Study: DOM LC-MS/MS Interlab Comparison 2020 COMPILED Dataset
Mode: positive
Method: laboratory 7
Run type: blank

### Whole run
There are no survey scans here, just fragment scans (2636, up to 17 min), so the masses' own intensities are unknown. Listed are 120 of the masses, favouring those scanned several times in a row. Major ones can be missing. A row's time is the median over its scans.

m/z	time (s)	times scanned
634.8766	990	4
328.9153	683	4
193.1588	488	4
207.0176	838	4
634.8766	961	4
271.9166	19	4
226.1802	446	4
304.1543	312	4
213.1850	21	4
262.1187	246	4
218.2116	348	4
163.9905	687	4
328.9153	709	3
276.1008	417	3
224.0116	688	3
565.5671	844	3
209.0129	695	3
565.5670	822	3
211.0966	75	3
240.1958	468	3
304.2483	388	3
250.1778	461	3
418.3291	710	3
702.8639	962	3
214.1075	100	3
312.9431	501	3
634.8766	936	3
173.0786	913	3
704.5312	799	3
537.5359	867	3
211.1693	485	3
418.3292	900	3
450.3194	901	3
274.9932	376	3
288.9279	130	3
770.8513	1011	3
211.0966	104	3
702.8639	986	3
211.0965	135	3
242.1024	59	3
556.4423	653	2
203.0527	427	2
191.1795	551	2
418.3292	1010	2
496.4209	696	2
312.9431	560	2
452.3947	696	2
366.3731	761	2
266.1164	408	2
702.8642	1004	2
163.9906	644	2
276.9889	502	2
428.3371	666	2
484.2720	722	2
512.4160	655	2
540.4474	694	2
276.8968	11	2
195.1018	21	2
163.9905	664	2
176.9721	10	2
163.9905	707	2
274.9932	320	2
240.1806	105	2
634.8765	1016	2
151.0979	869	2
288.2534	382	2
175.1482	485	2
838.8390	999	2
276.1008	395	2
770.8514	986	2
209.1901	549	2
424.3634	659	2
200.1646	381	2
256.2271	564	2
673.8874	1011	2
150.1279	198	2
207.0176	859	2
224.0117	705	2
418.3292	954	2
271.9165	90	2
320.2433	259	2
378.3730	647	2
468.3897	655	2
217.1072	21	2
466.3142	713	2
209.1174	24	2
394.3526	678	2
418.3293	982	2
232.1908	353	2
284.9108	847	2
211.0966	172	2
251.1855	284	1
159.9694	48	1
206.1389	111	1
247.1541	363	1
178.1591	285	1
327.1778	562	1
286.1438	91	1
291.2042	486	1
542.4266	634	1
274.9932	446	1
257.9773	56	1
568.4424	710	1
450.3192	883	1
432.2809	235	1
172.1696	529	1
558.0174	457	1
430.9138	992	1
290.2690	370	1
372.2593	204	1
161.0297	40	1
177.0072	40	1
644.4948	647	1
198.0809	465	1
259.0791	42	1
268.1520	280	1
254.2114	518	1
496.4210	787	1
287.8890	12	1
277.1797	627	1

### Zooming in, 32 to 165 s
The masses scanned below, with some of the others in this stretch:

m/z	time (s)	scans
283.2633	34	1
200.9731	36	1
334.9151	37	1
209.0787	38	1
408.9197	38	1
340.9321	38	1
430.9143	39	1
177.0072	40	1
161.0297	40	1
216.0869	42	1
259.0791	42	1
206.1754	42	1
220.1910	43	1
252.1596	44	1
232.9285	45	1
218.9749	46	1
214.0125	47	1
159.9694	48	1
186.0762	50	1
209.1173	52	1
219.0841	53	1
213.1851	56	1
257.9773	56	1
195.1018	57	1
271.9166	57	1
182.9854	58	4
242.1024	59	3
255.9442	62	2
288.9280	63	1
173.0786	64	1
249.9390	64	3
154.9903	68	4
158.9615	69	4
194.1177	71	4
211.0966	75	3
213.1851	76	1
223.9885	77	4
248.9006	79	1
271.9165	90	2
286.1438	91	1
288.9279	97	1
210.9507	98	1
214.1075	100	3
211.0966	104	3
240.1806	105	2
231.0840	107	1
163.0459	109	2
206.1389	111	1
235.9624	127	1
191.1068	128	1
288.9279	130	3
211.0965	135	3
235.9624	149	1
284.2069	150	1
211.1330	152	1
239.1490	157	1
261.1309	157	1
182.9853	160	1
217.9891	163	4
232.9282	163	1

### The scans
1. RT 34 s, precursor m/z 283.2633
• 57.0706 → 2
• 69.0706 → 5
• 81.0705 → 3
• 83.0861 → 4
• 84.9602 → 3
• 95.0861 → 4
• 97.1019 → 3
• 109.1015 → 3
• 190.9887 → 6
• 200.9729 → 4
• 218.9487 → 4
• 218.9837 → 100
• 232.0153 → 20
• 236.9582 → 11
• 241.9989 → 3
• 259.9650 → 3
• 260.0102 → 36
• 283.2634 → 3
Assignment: Tentative composition C18H35O2+. This spectrum alone may not be enough to confirm it. Much of the strong signal is not assigned to this ion.

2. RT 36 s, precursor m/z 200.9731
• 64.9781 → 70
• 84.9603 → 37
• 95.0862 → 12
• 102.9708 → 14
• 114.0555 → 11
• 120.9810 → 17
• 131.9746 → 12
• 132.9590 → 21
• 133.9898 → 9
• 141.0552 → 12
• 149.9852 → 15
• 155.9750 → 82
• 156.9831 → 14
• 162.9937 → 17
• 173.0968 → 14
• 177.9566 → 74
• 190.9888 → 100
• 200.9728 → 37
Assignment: Likely inorganic or metal-containing ion. This scan alone may not settle the call.

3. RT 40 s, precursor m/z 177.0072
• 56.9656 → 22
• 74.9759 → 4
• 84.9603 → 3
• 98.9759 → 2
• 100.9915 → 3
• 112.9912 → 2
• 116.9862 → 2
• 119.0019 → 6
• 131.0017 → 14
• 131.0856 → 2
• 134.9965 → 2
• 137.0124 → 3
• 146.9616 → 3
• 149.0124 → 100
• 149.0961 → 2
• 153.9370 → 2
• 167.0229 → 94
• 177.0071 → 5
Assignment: Likely metal adduct ion.

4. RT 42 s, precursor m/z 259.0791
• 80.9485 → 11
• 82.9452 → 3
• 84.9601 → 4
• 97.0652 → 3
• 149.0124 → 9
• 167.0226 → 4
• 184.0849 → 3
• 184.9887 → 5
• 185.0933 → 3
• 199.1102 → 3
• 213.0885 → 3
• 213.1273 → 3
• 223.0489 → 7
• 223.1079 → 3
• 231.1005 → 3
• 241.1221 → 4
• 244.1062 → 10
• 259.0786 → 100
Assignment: Fragments with one fitting formula: 97.0652 C6H9O+.

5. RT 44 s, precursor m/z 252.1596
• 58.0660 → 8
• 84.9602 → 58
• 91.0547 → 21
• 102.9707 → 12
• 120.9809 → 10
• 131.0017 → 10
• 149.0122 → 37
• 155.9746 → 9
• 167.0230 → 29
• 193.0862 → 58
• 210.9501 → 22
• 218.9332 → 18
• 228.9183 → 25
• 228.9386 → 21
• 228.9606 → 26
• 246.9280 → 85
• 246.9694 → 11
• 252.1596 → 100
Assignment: Ion formula C14H22NO3+; adduct and structure open. This scan alone may not settle the call. Much of the strong signal is not assigned to this ion.

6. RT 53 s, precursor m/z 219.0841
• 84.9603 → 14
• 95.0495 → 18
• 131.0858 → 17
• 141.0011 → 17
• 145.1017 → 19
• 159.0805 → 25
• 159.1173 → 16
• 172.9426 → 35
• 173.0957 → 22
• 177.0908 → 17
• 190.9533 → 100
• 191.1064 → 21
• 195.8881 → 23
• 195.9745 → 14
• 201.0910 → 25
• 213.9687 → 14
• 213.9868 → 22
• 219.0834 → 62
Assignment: Fragments with one fitting formula: 159.1173 C12H15+, 159.0805 C11H11O+, 145.1017 C11H13+, 131.0858 C10H11+, 95.0495 C6H7O+.

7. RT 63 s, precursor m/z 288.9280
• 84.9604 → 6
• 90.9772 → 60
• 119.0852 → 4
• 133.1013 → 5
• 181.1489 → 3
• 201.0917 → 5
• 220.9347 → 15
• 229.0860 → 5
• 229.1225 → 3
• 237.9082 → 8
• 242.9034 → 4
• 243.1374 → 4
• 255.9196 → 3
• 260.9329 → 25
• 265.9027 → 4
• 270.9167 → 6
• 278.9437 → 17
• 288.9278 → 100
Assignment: Likely inorganic or metal-containing ion.

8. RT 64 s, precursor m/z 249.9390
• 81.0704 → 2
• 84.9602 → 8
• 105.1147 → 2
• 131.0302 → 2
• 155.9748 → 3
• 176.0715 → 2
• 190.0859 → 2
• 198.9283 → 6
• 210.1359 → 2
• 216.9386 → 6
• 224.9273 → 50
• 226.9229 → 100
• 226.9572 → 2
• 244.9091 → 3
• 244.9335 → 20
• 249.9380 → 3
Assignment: Likely inorganic or metal-containing ion.

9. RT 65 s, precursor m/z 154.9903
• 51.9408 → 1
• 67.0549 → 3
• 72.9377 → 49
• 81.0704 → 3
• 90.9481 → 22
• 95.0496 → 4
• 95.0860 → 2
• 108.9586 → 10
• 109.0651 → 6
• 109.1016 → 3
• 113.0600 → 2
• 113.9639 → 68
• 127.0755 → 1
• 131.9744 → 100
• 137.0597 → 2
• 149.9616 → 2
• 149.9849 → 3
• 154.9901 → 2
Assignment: Likely inorganic or metal-containing ion.

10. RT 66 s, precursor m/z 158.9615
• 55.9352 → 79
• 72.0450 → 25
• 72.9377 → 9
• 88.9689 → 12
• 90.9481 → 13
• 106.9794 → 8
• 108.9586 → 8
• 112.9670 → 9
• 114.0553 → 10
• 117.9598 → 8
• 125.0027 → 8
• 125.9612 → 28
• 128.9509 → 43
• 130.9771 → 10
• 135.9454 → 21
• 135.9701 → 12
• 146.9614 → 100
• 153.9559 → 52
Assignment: Likely salt cluster ion.

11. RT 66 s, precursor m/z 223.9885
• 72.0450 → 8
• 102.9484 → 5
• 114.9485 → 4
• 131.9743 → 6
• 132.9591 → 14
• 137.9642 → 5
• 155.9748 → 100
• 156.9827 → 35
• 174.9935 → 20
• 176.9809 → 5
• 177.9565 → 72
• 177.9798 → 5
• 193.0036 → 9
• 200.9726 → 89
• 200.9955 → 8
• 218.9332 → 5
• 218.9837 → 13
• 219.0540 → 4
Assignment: Likely inorganic or metal-containing ion.

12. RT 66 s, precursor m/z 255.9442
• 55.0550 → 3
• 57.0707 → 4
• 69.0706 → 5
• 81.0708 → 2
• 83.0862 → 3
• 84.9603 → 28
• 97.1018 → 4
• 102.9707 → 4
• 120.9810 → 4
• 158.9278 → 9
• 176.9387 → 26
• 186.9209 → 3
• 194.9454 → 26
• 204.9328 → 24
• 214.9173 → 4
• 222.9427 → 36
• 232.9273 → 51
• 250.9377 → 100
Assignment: Likely inorganic or metal-containing ion.

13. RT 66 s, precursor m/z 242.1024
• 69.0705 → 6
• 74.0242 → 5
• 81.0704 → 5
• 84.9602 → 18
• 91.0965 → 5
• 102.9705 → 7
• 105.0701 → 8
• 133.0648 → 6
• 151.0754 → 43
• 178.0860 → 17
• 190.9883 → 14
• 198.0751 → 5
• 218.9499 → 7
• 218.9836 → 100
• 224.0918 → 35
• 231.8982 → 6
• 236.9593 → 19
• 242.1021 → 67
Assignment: Ion formula C11H16NO5+; adduct and structure open. This scan alone may not settle the call.

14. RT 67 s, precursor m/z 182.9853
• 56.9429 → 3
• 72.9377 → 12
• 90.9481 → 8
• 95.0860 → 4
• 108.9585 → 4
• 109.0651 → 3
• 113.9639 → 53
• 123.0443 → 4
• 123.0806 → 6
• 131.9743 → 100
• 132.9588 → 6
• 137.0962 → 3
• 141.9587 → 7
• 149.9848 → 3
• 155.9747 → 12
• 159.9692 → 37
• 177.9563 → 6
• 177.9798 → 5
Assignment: Likely iron adduct ion: FeC5H7N2O2+.

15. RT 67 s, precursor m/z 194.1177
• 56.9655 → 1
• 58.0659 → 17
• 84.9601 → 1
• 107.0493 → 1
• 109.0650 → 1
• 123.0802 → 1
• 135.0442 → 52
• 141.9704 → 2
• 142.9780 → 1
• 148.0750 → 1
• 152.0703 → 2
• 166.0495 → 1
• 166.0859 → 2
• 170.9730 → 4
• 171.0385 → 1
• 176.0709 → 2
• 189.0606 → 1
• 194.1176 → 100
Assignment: C11H16NO2+; most likely C11H16NO2 as [M]+. No structure assigned.
Peak formulas, by exact mass: 58.0659 C3H8N+; 135.0442 C8H7O2+ loss of C3H9N; 194.1176 precursor
Possible structures for C11H16NO2 [M]+ (probability): (4-carboxyphenyl)methyl-trimethylazanium, C[N+](C)(C)Cc1ccc(C(=O)O)cc1 51%; (3-carboxyphenyl)methyl-trimethylazanium, C[N+](C)(C)Cc1cccc(C(=O)O)c1 6%; none of these 43%

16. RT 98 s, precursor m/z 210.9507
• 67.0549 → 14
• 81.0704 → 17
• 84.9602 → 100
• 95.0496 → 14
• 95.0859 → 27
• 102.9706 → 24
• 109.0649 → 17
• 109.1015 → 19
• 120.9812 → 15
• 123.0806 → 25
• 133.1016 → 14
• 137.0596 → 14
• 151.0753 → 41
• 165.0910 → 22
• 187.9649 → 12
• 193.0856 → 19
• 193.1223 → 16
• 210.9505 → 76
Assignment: Unknown.

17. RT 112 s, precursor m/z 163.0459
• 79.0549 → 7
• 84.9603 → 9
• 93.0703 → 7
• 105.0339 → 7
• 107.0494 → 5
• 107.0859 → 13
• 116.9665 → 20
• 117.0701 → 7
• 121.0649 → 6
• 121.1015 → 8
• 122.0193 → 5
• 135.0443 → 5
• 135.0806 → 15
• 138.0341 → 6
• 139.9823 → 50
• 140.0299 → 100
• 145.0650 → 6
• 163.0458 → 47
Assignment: Fragments with one fitting formula: 117.0701 C9H9+.

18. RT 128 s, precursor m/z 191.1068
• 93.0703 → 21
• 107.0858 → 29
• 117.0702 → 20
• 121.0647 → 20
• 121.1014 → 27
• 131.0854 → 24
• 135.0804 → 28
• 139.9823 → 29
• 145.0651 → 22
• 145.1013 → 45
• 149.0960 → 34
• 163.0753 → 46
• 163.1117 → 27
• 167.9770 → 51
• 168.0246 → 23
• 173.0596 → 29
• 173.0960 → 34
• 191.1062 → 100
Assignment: Ion formula C12H15O2+; adduct and structure open.
Peak formulas, by exact mass: 93.0703 C7H9+ loss of C5H6O2; 107.0858 C8H11+ loss of C4H4O2; 117.0702 C9H9+ loss of C3H6O2; 121.0647 C8H9O+ loss of C4H6O; 121.1014 C9H13+ loss of C3H2O2; 131.0854 C10H11+ loss of C2H4O2; 135.0804 C9H11O+ loss of C3H4O; 145.0651 C10H9O+ loss of C2H6O; 145.1013 C11H13+ loss of CH2O2; 149.0960 C10H13O+ loss of C2H2O; 163.0753 C10H11O2+ loss of C2H4; 163.1117 C11H15O+ loss of CO; 173.0960 C12H13O+ loss of H2O; 191.1062 precursor

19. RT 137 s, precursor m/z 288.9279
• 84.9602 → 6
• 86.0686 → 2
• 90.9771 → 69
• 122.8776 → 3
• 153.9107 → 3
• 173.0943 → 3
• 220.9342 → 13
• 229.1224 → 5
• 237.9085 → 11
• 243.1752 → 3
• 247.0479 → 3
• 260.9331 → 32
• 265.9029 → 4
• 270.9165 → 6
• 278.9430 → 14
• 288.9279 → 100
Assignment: Likely inorganic or metal-containing ion.

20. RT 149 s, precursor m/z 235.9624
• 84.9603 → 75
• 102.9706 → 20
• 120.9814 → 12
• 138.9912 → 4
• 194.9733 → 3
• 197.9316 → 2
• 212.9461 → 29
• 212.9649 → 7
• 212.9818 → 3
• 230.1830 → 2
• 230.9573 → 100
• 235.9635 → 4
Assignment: Likely inorganic or metal-containing ion.

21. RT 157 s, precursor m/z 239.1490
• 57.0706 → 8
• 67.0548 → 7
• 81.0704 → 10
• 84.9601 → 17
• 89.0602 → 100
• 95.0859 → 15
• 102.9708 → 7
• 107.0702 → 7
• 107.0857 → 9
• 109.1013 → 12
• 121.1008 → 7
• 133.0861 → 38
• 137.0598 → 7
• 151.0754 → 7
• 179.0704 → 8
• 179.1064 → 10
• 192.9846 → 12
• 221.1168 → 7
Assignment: C10H23O6+; most likely C10H22O6 as [M+H]+. No structure assigned.
Peak formulas, by exact mass: 57.0706 C4H9+; 67.0548 C5H7+; 81.0704 C6H9+; 89.0602 C4H9O2+; 95.0859 C7H11+; 107.0702 C4H11O3+; 107.0857 C8H11+; 109.1013 C8H13+; 121.1008 C9H13+; 133.0861 C6H13O3+; 137.0598 C8H9O2+; 151.0754 C9H11O2+
Possible structures for C10H22O6 [M+H]+ (probability): pentaethylene glycol, OCCOCCOCCOCCOCCO 23%; none of these 77%

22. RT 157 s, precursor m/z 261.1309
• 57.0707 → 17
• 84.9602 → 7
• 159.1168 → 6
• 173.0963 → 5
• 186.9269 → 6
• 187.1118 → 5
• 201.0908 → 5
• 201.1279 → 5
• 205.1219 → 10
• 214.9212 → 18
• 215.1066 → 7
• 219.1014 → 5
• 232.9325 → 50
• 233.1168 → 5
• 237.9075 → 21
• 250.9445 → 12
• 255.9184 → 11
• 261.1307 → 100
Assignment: Appears at about the same time as scan 21, and together they fit one molecule, C10H22O6, as [M+H]+ there and [M+Na]+ here. The ion is then C10H22NaO6+.

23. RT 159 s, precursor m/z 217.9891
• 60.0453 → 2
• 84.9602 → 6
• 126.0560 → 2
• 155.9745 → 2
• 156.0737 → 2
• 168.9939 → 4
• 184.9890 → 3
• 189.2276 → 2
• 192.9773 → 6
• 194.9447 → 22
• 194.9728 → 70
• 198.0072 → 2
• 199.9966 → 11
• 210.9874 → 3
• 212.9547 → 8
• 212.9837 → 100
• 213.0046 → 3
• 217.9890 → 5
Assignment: Likely inorganic or metal-containing ion.

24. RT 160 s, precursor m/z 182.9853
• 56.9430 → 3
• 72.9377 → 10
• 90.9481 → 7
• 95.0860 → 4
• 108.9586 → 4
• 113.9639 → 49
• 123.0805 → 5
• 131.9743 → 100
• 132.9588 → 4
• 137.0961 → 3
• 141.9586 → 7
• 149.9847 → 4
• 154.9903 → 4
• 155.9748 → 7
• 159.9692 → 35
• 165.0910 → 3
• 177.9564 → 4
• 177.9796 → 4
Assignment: Likely inorganic or metal-containing ion. This scan alone may not settle the call.

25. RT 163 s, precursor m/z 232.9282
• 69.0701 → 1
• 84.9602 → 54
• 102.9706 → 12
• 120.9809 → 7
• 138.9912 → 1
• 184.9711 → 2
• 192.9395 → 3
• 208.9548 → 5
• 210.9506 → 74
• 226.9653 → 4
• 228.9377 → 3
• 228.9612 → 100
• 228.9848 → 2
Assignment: Likely inorganic or metal-containing ion.

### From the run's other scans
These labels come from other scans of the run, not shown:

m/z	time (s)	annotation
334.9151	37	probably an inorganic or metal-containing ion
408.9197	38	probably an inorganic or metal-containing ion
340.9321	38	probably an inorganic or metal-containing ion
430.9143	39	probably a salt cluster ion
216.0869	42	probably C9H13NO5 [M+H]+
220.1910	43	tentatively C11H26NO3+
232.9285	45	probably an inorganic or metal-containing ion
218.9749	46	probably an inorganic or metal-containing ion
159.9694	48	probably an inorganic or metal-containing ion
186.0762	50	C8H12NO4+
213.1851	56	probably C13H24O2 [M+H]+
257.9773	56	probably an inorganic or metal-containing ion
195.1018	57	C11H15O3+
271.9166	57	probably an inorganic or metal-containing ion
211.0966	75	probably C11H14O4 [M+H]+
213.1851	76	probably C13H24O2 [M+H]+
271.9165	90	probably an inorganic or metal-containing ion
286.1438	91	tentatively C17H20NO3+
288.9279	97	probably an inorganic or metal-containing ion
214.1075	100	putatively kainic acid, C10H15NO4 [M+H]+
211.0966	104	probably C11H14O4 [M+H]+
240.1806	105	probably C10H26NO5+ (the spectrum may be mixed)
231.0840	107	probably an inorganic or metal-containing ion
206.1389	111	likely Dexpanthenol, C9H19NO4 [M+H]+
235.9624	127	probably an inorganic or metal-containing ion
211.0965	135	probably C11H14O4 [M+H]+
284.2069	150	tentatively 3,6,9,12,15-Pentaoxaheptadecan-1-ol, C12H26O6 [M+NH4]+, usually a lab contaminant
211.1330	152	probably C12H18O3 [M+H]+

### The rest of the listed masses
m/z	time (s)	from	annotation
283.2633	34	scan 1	tentatively C18H35O2+ (the spectrum may be mixed)
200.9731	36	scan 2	probably an inorganic or metal-containing ion
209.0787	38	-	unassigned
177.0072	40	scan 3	probably a metal adduct ion
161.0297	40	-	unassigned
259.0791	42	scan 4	unassigned
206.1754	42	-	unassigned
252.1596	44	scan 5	probably C14H22NO3+ (the spectrum may be mixed)
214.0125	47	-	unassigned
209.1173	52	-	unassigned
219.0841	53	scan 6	unassigned
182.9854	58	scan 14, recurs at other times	probably an iron adduct ion (perhaps background, or a peak's tail)
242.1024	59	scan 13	probably C11H16NO5+
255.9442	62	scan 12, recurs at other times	probably an inorganic or metal-containing ion (perhaps background, or a peak's tail)
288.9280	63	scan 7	probably an inorganic or metal-containing ion
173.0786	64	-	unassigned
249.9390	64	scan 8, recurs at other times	probably an inorganic or metal-containing ion (perhaps background, or a peak's tail)
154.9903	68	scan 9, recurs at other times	probably an inorganic or metal-containing ion (perhaps background, or a peak's tail)
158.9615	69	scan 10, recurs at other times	probably a salt cluster ion (perhaps background, or a peak's tail)
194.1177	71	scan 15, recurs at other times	probably C11H16NO2 [M]+ (perhaps background, or a peak's tail)
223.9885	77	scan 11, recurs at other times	probably an inorganic or metal-containing ion (perhaps background, or a peak's tail)
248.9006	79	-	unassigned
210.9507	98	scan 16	unassigned
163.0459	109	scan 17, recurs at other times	unassigned (perhaps background, or a peak's tail)
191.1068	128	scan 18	C12H15O2+
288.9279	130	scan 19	probably an inorganic or metal-containing ion
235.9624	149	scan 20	probably an inorganic or metal-containing ion
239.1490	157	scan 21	probably C10H22O6 [M+H]+
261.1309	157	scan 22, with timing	probably [M+Na]+ of the molecule that gives 239.1490 (C10H22O6)
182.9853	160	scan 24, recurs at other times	probably an inorganic or metal-containing ion (perhaps background, or a peak's tail)
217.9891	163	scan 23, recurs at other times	probably an inorganic or metal-containing ion (perhaps background, or a peak's tail)
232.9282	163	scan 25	probably an inorganic or metal-containing ion

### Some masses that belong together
- At 157 s, 2 masses probably come from one molecule, C10H22O6: 239.1490 [M+H]+ and 261.1309 [M+Na]+.